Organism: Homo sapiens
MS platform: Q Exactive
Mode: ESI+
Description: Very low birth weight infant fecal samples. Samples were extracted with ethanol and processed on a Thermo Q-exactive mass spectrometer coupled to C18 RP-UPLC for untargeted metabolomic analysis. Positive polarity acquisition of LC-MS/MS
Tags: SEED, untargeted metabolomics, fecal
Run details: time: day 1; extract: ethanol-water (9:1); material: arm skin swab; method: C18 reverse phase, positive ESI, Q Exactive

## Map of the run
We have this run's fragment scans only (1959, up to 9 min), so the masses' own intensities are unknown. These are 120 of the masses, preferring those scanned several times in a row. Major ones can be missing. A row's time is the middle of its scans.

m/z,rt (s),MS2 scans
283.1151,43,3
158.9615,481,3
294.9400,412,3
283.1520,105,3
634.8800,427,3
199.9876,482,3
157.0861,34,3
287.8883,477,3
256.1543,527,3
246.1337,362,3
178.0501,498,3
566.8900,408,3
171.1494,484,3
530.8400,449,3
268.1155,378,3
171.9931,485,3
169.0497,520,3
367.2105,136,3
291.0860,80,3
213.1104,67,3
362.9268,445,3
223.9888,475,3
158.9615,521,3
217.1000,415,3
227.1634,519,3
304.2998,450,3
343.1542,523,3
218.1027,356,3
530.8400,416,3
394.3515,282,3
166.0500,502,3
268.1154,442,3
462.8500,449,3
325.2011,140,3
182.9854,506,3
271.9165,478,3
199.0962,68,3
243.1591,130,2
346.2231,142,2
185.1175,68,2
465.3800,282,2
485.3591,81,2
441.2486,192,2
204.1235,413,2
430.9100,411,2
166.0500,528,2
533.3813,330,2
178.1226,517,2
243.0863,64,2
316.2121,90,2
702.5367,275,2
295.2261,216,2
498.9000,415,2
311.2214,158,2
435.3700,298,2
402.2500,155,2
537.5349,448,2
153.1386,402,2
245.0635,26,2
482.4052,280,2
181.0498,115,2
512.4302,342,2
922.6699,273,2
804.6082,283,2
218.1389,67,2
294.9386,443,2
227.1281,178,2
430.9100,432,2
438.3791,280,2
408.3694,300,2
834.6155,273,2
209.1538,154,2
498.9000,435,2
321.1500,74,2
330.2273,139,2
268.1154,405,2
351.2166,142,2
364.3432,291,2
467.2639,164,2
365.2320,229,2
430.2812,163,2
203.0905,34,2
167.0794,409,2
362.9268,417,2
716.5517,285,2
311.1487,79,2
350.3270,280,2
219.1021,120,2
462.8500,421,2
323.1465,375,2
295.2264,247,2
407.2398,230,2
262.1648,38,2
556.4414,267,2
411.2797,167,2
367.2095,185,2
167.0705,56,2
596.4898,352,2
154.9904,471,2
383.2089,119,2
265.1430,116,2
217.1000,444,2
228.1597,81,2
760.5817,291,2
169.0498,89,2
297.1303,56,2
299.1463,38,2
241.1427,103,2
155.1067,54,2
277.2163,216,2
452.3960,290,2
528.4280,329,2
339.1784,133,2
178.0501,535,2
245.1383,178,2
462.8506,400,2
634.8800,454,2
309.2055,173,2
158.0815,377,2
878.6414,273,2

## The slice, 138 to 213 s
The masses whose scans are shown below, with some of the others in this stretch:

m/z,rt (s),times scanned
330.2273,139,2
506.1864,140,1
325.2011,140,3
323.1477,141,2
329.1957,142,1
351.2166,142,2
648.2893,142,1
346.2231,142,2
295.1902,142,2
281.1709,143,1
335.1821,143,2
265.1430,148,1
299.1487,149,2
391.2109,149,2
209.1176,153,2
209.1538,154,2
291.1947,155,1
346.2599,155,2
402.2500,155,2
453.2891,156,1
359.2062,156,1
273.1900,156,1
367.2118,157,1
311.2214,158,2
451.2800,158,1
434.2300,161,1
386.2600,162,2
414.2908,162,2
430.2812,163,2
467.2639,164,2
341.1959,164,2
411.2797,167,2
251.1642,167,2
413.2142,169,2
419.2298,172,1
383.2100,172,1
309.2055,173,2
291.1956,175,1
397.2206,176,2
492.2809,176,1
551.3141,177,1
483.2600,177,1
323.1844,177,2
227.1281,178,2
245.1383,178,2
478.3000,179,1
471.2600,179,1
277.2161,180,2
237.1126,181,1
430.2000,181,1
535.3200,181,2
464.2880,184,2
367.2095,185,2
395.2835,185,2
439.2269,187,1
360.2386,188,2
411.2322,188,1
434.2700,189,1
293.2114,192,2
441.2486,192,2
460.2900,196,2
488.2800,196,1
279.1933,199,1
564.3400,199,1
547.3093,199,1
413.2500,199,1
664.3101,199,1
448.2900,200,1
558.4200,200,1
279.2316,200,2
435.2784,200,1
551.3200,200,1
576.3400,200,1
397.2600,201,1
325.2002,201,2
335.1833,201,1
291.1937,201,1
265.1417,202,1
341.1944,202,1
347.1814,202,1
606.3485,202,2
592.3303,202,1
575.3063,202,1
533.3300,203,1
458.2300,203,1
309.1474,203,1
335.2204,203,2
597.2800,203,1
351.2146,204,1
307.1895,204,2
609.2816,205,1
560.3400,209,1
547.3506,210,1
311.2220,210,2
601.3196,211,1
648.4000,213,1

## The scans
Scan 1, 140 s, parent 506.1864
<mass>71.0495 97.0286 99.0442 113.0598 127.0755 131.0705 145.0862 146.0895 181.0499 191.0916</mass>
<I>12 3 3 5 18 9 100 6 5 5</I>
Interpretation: Ranked ion formulas (unconfirmed): C21H32NO13+, score 0.82; C19H33NNaO13+, score 0.11. The first would be C21H28O13 as [M+NH4]+. Assuming C21H32NO13+: fragment formulas: 191.0916 C8H15O5+, 181.0499 C9H9O4+, 145.0862 C7H13O3+, 131.0705 C6H11O3+, 127.0755 C7H11O2+, 113.0598 C6H9O2+, 71.0495 C4H7O+.

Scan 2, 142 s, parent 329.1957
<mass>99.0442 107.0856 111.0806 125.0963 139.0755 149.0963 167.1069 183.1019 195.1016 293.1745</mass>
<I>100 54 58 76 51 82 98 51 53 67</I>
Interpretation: Ion C17H29O6+, likely [M+H]+ of C17H28O6; structure open. Another ion of the same compound would help confirm this.
Peak formulas, by exact mass: m/z 99.0442 C5H7O2+; m/z 107.0856 C8H11+; m/z 111.0806 C7H11O+; m/z 139.0755 C8H11O2+; m/z 149.0963 C10H13O+; m/z 167.1069 C10H15O2+; m/z 183.1019 C10H15O3+; m/z 195.1016 C11H15O3+; m/z 293.1745 C17H25O4+

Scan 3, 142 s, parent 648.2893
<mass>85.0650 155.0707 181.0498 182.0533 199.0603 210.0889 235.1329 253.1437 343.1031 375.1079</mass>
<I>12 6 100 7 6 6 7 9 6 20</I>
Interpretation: Low-mass fragments fit 155.0707 C8H11O3+, 85.0650 C5H9O+.

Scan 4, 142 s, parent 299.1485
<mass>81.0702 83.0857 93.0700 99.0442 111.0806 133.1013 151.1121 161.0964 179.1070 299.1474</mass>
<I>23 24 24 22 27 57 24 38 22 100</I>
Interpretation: Ion formula probably C15H23O6+. This scan alone may not settle the call.
Peak formulas, by exact mass: m/z 81.0702 C6H9+; m/z 83.0857 C6H11+; m/z 93.0700 C7H9+; m/z 99.0442 C5H7O2+; m/z 111.0806 C7H11O+; m/z 133.1013 C10H13+; m/z 151.1121 C10H15O+; m/z 161.0964 C11H13O+; m/z 179.1070 C11H15O2+; m/z 299.1474 precursor

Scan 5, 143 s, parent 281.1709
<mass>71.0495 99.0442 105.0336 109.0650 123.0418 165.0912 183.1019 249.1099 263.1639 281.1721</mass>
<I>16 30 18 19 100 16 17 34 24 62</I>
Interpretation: Low-mass fragments fit 71.0495 C4H7O+.

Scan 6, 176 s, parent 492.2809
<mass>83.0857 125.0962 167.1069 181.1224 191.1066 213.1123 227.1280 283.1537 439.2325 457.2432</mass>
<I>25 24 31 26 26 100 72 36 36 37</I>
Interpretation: Ion formula probably C23H42NO10+.
Peak formulas, by exact mass: m/z 83.0857 C6H11+; m/z 167.1069 C10H15O2+; m/z 181.1224 C11H17O2+; m/z 191.1066 C12H15O2+; m/z 213.1123 C11H17O4+; m/z 227.1280 C12H19O4+; m/z 283.1537 C15H23O5+; m/z 439.2325 C23H35O8+; m/z 457.2432 C23H37O9+

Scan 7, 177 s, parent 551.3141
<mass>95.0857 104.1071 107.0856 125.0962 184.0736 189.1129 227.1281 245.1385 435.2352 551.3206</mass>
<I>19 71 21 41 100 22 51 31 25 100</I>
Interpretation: Low-mass fragments fit 107.0856 C8H11+, 104.1071 C5H14NO+, 95.0857 C7H11+. Possible markers: 104.1071 (choline).

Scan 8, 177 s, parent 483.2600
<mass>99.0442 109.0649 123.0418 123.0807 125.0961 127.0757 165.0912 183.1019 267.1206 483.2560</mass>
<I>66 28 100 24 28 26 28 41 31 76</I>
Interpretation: Low-mass fragments fit 127.0757 C7H11O2+, 99.0442 C5H7O2+.

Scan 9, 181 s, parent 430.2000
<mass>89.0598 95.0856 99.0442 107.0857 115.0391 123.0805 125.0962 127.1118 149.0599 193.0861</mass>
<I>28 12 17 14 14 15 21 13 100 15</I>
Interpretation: Ranked ion formulas (unconfirmed): C19H32N3O6S+, score 0.10. Low-mass fragments fit 115.0391 C5H7O3+, 107.0857 C8H11+, 95.0856 C7H11+, 89.0598 C4H9O2+. Possible markers: 89.0598 (polyethylene glycol unit).

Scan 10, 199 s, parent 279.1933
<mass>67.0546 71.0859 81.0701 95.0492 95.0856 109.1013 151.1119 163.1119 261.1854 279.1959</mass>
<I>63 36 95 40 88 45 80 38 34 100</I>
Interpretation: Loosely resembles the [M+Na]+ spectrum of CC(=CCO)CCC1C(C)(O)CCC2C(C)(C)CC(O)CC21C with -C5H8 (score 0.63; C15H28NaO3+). Low-mass fragments fit 109.1013 C8H13+, 95.0856 C7H11+, 81.0701 C6H9+, 71.0859 C5H11+, 67.0546 C5H7+.

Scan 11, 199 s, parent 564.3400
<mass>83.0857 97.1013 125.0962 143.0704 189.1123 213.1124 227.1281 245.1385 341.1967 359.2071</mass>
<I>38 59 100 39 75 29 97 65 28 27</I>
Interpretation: Ion formula probably C27H50NO11+.
Peak formulas, by exact mass: m/z 83.0857 C6H11+; m/z 97.1013 C7H13+; m/z 143.0704 C7H11O3+; m/z 189.1123 C9H17O4+; m/z 213.1124 C11H17O4+; m/z 227.1281 C12H19O4+; m/z 245.1385 C12H21O5+; m/z 341.1967 C18H29O6+; m/z 359.2071 C18H31O7+

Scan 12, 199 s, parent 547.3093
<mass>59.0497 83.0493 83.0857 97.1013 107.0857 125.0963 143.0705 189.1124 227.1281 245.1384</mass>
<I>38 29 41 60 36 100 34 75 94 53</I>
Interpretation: Ion formula probably C27H47O11+.
Peak formulas, by exact mass: m/z 59.0497 C3H7O+; m/z 83.0493 C5H7O+; m/z 83.0857 C6H11+; m/z 97.1013 C7H13+; m/z 107.0857 C8H11+; m/z 143.0705 C7H11O3+; m/z 189.1124 C9H17O4+; m/z 227.1281 C12H19O4+; m/z 245.1384 C12H21O5+

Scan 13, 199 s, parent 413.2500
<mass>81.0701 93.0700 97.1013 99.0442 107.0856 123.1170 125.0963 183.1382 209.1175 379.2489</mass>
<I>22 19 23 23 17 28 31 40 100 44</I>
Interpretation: Low-mass fragments fit 123.1170 C9H15+, 107.0856 C8H11+, 97.1013 C7H13+, 93.0700 C7H9+, 81.0701 C6H9+.

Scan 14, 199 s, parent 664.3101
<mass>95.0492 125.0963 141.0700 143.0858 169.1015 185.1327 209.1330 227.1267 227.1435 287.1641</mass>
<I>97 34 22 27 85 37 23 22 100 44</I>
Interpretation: Ion formula probably C37H46NO10+. This scan alone may not settle the call.
Peak formulas, by exact mass: m/z 95.0492 C6H7O+; m/z 141.0700 C11H9+; m/z 143.0858 C11H11+; m/z 169.1015 C13H13+; m/z 185.1327 C14H17+; m/z 209.1330 C16H17+; m/z 227.1435 C16H19O+; m/z 287.1641 C18H23O3+

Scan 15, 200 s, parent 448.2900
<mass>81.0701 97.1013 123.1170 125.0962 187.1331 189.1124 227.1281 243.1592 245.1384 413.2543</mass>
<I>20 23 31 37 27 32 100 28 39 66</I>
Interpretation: Ion formula probably C22H42NO8+.
Peak formulas, by exact mass: m/z 81.0701 C6H9+; m/z 97.1013 C7H13+; m/z 123.1170 C9H15+; m/z 187.1331 C10H19O3+; m/z 189.1124 C9H17O4+; m/z 227.1281 C12H19O4+; m/z 243.1592 C13H23O4+; m/z 245.1384 C12H21O5+; m/z 413.2543 C22H37O7+

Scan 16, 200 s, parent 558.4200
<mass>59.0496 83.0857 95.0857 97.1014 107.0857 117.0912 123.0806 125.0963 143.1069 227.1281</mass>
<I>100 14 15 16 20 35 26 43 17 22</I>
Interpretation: Likely PPG (9), CC(O)COC(C)COC(C)COC(C)COC(C)COC(C)COC(C)COC(C)COC(C)CO (C27H56O10, [M+NH4]+). Class: Organooxygen compounds.
Peak formulas, by exact mass: m/z 59.0496 C3H7O+; m/z 83.0857 C6H11+; m/z 95.0857 C7H11+; m/z 97.1014 C7H13+; m/z 107.0857 C8H11+; m/z 117.0912 C6H13O2+; m/z 143.1069 C8H15O2+; m/z 227.1281 C12H19O4+
Candidates for C27H56O10 [M+NH4]+, with the chance of each: PPG (9), CC(O)COC(C)COC(C)COC(C)COC(C)COC(C)COC(C)COC(C)COC(C)CO (87%); other (13%)

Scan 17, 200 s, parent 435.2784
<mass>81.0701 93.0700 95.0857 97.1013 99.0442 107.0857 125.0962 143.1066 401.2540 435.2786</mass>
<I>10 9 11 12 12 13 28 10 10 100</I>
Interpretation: Ranked ion formulas (unconfirmed): C22H43O6S+, score 0.72. The first would be C22H42O6S as [M+H]+. Assuming C22H43O6S+: fragment formulas: 143.1066 C8H15O2+, 107.0857 C8H11+, 99.0442 C5H7O2+, 97.1013 C7H13+, 95.0857 C7H11+, 93.0700 C7H9+, 81.0701 C6H9+.

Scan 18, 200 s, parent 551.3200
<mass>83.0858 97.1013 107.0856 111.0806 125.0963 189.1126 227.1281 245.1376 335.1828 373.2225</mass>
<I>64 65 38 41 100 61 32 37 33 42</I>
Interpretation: Ranked ion formulas (unconfirmed): C28H48NaO9+, score 0.23. Low-mass fragments fit 111.0806 C7H11O+, 107.0856 C8H11+, 97.1013 C7H13+, 83.0858 C6H11+.

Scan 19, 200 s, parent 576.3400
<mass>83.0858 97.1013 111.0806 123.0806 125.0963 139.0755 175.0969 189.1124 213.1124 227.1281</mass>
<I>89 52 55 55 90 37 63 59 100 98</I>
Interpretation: Ion formula probably C28H50NO11+.
Peak formulas, by exact mass: m/z 83.0858 C6H11+; m/z 97.1013 C7H13+; m/z 111.0806 C7H11O+; m/z 139.0755 C8H11O2+; m/z 175.0969 C8H15O4+; m/z 189.1124 C9H17O4+; m/z 213.1124 C11H17O4+; m/z 227.1281 C12H19O4+

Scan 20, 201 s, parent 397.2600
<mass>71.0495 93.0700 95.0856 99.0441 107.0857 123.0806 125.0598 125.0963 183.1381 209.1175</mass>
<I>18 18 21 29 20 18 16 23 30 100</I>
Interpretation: Ion C22H37O6+, likely [M+H]+ of C22H36O6; structure open.
Peak formulas, by exact mass: m/z 71.0495 C4H7O+; m/z 93.0700 C7H9+; m/z 95.0856 C7H11+; m/z 99.0441 C5H7O2+; m/z 107.0857 C8H11+; m/z 125.0598 C7H9O2+; m/z 183.1381 C11H19O2+; m/z 209.1175 C12H17O3+

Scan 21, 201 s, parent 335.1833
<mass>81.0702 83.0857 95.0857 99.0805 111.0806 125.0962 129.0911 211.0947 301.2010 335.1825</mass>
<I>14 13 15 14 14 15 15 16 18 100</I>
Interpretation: Ion C17H28NaO5+, likely [M+Na]+ of C17H28O5; structure open.
Peak formulas, by exact mass: m/z 81.0702 C6H9+; m/z 83.0857 C6H11+; m/z 95.0857 C7H11+; m/z 99.0805 C6H11O+; m/z 111.0806 C7H11O+; m/z 129.0911 C7H13O2+; m/z 211.0947 C9H16NaO4+; m/z 335.1825 precursor

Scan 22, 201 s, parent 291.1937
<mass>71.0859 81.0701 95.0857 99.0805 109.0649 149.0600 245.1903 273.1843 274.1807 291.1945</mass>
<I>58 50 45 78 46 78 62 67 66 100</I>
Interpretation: Ion formula probably C18H27O3+. This scan alone may not settle the call.
Peak formulas, by exact mass: m/z 71.0859 C5H11+; m/z 81.0701 C6H9+; m/z 95.0857 C7H11+; m/z 99.0805 C6H11O+; m/z 109.0649 C7H9O+; m/z 149.0600 C9H9O2+; m/z 245.1903 C17H25O+; m/z 273.1843 C18H25O2+; m/z 291.1945 precursor

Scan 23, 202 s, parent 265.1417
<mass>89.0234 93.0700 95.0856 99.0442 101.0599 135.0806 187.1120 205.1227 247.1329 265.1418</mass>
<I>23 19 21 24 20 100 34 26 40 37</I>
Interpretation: Ion formula probably C15H21O4+.
Peak formulas, by exact mass: m/z 89.0234 C3H5O3+; m/z 93.0700 C7H9+; m/z 95.0856 C7H11+; m/z 99.0442 C5H7O2+; m/z 101.0599 C5H9O2+; m/z 135.0806 C9H11O+; m/z 187.1120 C13H15O+; m/z 205.1227 C13H17O2+; m/z 247.1329 C15H19O3+; m/z 265.1418 precursor

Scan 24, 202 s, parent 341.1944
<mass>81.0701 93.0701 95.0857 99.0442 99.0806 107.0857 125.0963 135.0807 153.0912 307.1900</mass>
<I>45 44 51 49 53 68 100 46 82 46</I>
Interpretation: Ion formula probably C18H29O6+. This scan alone may not settle the call.
Peak formulas, by exact mass: m/z 81.0701 C6H9+; m/z 93.0701 C7H9+; m/z 95.0857 C7H11+; m/z 99.0442 C5H7O2+; m/z 99.0806 C6H11O+; m/z 107.0857 C8H11+; m/z 135.0807 C9H11O+; m/z 153.0912 C9H13O2+

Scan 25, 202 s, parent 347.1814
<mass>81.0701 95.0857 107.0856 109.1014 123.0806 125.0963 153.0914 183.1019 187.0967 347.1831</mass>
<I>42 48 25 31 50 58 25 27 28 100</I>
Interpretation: Ion formula probably C18H28NaO5+. Another ion of the same compound would help confirm this.
Peak formulas, by exact mass: m/z 81.0701 C6H9+; m/z 95.0857 C7H11+; m/z 107.0856 C8H11+; m/z 109.1014 C8H13+; m/z 153.0914 C9H13O2+; m/z 183.1019 C10H15O3+; m/z 187.0967 C9H15O4+; m/z 347.1831 precursor

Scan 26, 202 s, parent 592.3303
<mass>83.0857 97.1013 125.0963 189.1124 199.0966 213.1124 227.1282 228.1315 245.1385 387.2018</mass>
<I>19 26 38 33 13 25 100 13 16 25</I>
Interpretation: Ion formula probably C28H50NO12+.
Peak formulas, by exact mass: m/z 83.0857 C6H11+; m/z 97.1013 C7H13+; m/z 189.1124 C9H17O4+; m/z 199.0966 C10H15O4+; m/z 213.1124 C11H17O4+; m/z 227.1282 C12H19O4+; m/z 245.1385 C12H21O5+; m/z 387.2018 C19H31O8+

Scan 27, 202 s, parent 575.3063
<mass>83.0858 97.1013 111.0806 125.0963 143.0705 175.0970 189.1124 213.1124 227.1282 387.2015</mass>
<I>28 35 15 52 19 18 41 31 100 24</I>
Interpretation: Ion formula probably C28H47O12+.
Peak formulas, by exact mass: m/z 83.0858 C6H11+; m/z 97.1013 C7H13+; m/z 111.0806 C7H11O+; m/z 143.0705 C7H11O3+; m/z 175.0970 C8H15O4+; m/z 189.1124 C9H17O4+; m/z 213.1124 C11H17O4+; m/z 227.1282 C12H19O4+; m/z 387.2015 C19H31O8+

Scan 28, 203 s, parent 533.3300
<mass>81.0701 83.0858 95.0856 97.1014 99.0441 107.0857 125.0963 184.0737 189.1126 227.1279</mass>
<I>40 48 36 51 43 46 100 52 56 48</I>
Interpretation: Low-mass fragments fit 107.0857 C8H11+, 97.1014 C7H13+, 95.0856 C7H11+, 83.0858 C6H11+, 81.0701 C6H9+.

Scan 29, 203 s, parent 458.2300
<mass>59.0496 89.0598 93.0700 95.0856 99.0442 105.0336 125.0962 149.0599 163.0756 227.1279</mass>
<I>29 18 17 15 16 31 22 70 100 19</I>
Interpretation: Ranked ion formulas (unconfirmed): C24H32N3O6+, score 0.14. Low-mass fragments fit 95.0856 C7H11+, 93.0700 C7H9+, 89.0598 C4H9O2+, 59.0496 C3H7O+. Possible markers: 89.0598 (polyethylene glycol unit).

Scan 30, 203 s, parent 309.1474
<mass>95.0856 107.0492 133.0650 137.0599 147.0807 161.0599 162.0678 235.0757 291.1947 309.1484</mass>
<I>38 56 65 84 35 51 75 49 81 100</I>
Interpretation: Ion formula probably C20H21O3+.
Peak formulas, by exact mass: m/z 95.0856 C7H11+; m/z 107.0492 C7H7O+; m/z 133.0650 C9H9O+; m/z 137.0599 C8H9O2+; m/z 147.0807 C10H11O+; m/z 161.0599 C10H9O2+; m/z 162.0678 C10H10O2+•; m/z 235.0757 C16H11O2+; m/z 309.1484 precursor
Candidates for C20H22O4 [M+H-H2O]+, with the chance of each: Galeon, COc1cc2ccc1Oc1cc(ccc1O)CCC(=O)CCCC2 (11%); other (89%)

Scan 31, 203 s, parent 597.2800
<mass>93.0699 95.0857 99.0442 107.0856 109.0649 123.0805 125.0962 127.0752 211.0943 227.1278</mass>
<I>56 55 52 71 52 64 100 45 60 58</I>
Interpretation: Low-mass fragments fit 107.0856 C8H11+, 99.0442 C5H7O2+, 95.0857 C7H11+, 93.0699 C7H9+.

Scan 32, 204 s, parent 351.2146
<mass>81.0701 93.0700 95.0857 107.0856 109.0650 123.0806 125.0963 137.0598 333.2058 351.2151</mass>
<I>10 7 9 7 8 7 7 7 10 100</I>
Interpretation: Ion C18H32NaO5+, likely [M+Na]+ of C18H32O5; structure open. Another ion of the same compound would help confirm this.
Peak formulas, by exact mass: m/z 81.0701 C6H9+; m/z 93.0700 C7H9+; m/z 95.0857 C7H11+; m/z 107.0856 C8H11+; m/z 109.0650 C7H9O+; m/z 137.0598 C8H9O2+; m/z 333.2058 C18H30NaO4+; m/z 351.2151 precursor

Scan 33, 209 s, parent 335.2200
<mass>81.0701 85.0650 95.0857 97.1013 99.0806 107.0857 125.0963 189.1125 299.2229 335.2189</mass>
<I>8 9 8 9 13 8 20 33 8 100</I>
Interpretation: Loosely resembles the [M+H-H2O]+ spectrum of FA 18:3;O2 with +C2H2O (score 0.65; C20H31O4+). Ranked ion formulas (unconfirmed): C20H31O4+, score 0.84. Assuming C20H31O4+: fragments: 189.1125 C9H17O4+, 107.0857 C8H11+, 99.0806 C6H11O+, 97.1013 C7H13+, 95.0857 C7H11+, 85.0650 C5H9O+, 81.0701 C6H9+.

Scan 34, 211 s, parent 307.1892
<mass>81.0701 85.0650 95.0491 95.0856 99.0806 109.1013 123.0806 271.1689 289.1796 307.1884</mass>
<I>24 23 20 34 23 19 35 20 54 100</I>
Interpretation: Ion formula probably C18H27O4+. This scan alone may not settle the call.
Peak formulas, by exact mass: m/z 81.0701 C6H9+; m/z 85.0650 C5H9O+; m/z 95.0491 C6H7O+; m/z 95.0856 C7H11+; m/z 99.0806 C6H11O+; m/z 109.1013 C8H13+; m/z 271.1689 C18H23O2+; m/z 289.1796 C18H25O3+; m/z 307.1884 precursor

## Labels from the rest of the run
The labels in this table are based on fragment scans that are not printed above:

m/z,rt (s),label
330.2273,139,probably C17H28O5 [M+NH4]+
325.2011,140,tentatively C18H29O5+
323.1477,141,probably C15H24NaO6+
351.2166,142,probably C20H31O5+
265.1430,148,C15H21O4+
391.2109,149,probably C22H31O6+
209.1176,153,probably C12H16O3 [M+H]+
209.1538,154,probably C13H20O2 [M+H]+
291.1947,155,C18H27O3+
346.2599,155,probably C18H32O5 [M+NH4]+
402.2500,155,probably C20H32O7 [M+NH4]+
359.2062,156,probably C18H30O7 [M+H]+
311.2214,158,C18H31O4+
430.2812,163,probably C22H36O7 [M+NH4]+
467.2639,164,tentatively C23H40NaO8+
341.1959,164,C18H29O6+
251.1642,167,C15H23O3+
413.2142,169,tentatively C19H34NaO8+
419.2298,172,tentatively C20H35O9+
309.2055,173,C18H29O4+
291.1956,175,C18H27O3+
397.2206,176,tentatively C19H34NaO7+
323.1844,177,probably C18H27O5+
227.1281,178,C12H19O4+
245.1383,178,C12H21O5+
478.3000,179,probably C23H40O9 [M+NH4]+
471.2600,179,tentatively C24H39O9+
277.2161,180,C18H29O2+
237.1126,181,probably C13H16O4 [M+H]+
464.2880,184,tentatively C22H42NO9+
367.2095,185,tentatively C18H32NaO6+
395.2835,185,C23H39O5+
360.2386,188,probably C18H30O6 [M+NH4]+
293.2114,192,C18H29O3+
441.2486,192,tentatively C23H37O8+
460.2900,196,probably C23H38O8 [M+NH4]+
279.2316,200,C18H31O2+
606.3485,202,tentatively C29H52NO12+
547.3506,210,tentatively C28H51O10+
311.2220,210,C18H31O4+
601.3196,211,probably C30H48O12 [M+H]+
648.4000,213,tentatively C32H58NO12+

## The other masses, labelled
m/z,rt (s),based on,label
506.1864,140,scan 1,unknown
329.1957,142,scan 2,probably C17H28O6 [M+H]+
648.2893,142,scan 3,unknown
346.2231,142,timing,probably [M+NH4]+ of the molecule that gives 329.1957 (C17H28O6)
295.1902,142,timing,probably [M+H-H2O]+ of the molecule that gives 330.2273 (C17H28O5)
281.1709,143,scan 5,unknown
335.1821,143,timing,probably [M+Na]+ of the molecule that gives 330.2273 (C17H28O5)
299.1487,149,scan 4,tentatively C15H23O6+
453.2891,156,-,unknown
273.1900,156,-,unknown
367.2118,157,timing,probably [M+H-H2O]+ of the molecule that gives 402.2500 (C20H32O7)
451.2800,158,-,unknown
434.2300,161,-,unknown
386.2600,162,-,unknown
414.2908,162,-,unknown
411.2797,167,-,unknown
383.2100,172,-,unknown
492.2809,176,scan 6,tentatively C23H42NO10+
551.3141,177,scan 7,unknown
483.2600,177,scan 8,unknown
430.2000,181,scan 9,unknown
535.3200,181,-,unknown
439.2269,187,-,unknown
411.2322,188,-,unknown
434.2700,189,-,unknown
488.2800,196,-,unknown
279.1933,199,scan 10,unknown
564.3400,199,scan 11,tentatively C27H50NO11+
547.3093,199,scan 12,tentatively C27H47O11+
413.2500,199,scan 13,unknown
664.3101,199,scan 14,tentatively C37H46NO10+
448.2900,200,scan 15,tentatively C22H42NO8+
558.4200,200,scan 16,"likely PPG (9), C27H56O10 [M+NH4]+, usually a lab contaminant"
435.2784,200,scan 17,unknown
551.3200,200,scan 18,unknown
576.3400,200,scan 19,tentatively C28H50NO11+
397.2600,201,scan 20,probably C22H36O6 [M+H]+
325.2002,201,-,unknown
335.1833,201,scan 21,probably C17H28O5 [M+Na]+
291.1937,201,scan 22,tentatively C18H27O3+
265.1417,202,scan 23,tentatively C15H21O4+
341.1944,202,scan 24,tentatively C18H29O6+
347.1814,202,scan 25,tentatively C18H28NaO5+
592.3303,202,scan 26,tentatively C28H50NO12+
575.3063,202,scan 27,tentatively C28H47O12+
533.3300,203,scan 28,unknown
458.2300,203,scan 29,unknown
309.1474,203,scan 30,tentatively C20H21O3+
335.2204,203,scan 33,unknown
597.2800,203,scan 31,unknown
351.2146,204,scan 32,probably C18H32O5 [M+Na]+
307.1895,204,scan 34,tentatively C18H27O4+
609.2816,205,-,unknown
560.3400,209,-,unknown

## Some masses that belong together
- At 139 s, 3 masses probably come from one molecule, C17H28O5: 330.2273 [M+NH4]+, 335.1821 [M+Na]+ and 295.1902 [M+H-H2O]+.
- At 142 s, 2 masses probably come from one molecule, C17H28O6: 329.1957 [M+H]+ and 346.2231 [M+NH4]+.
- At 155 s, 2 masses probably come from one molecule, C20H32O7: 402.2500 [M+NH4]+ and 367.2118 [M+H-H2O]+.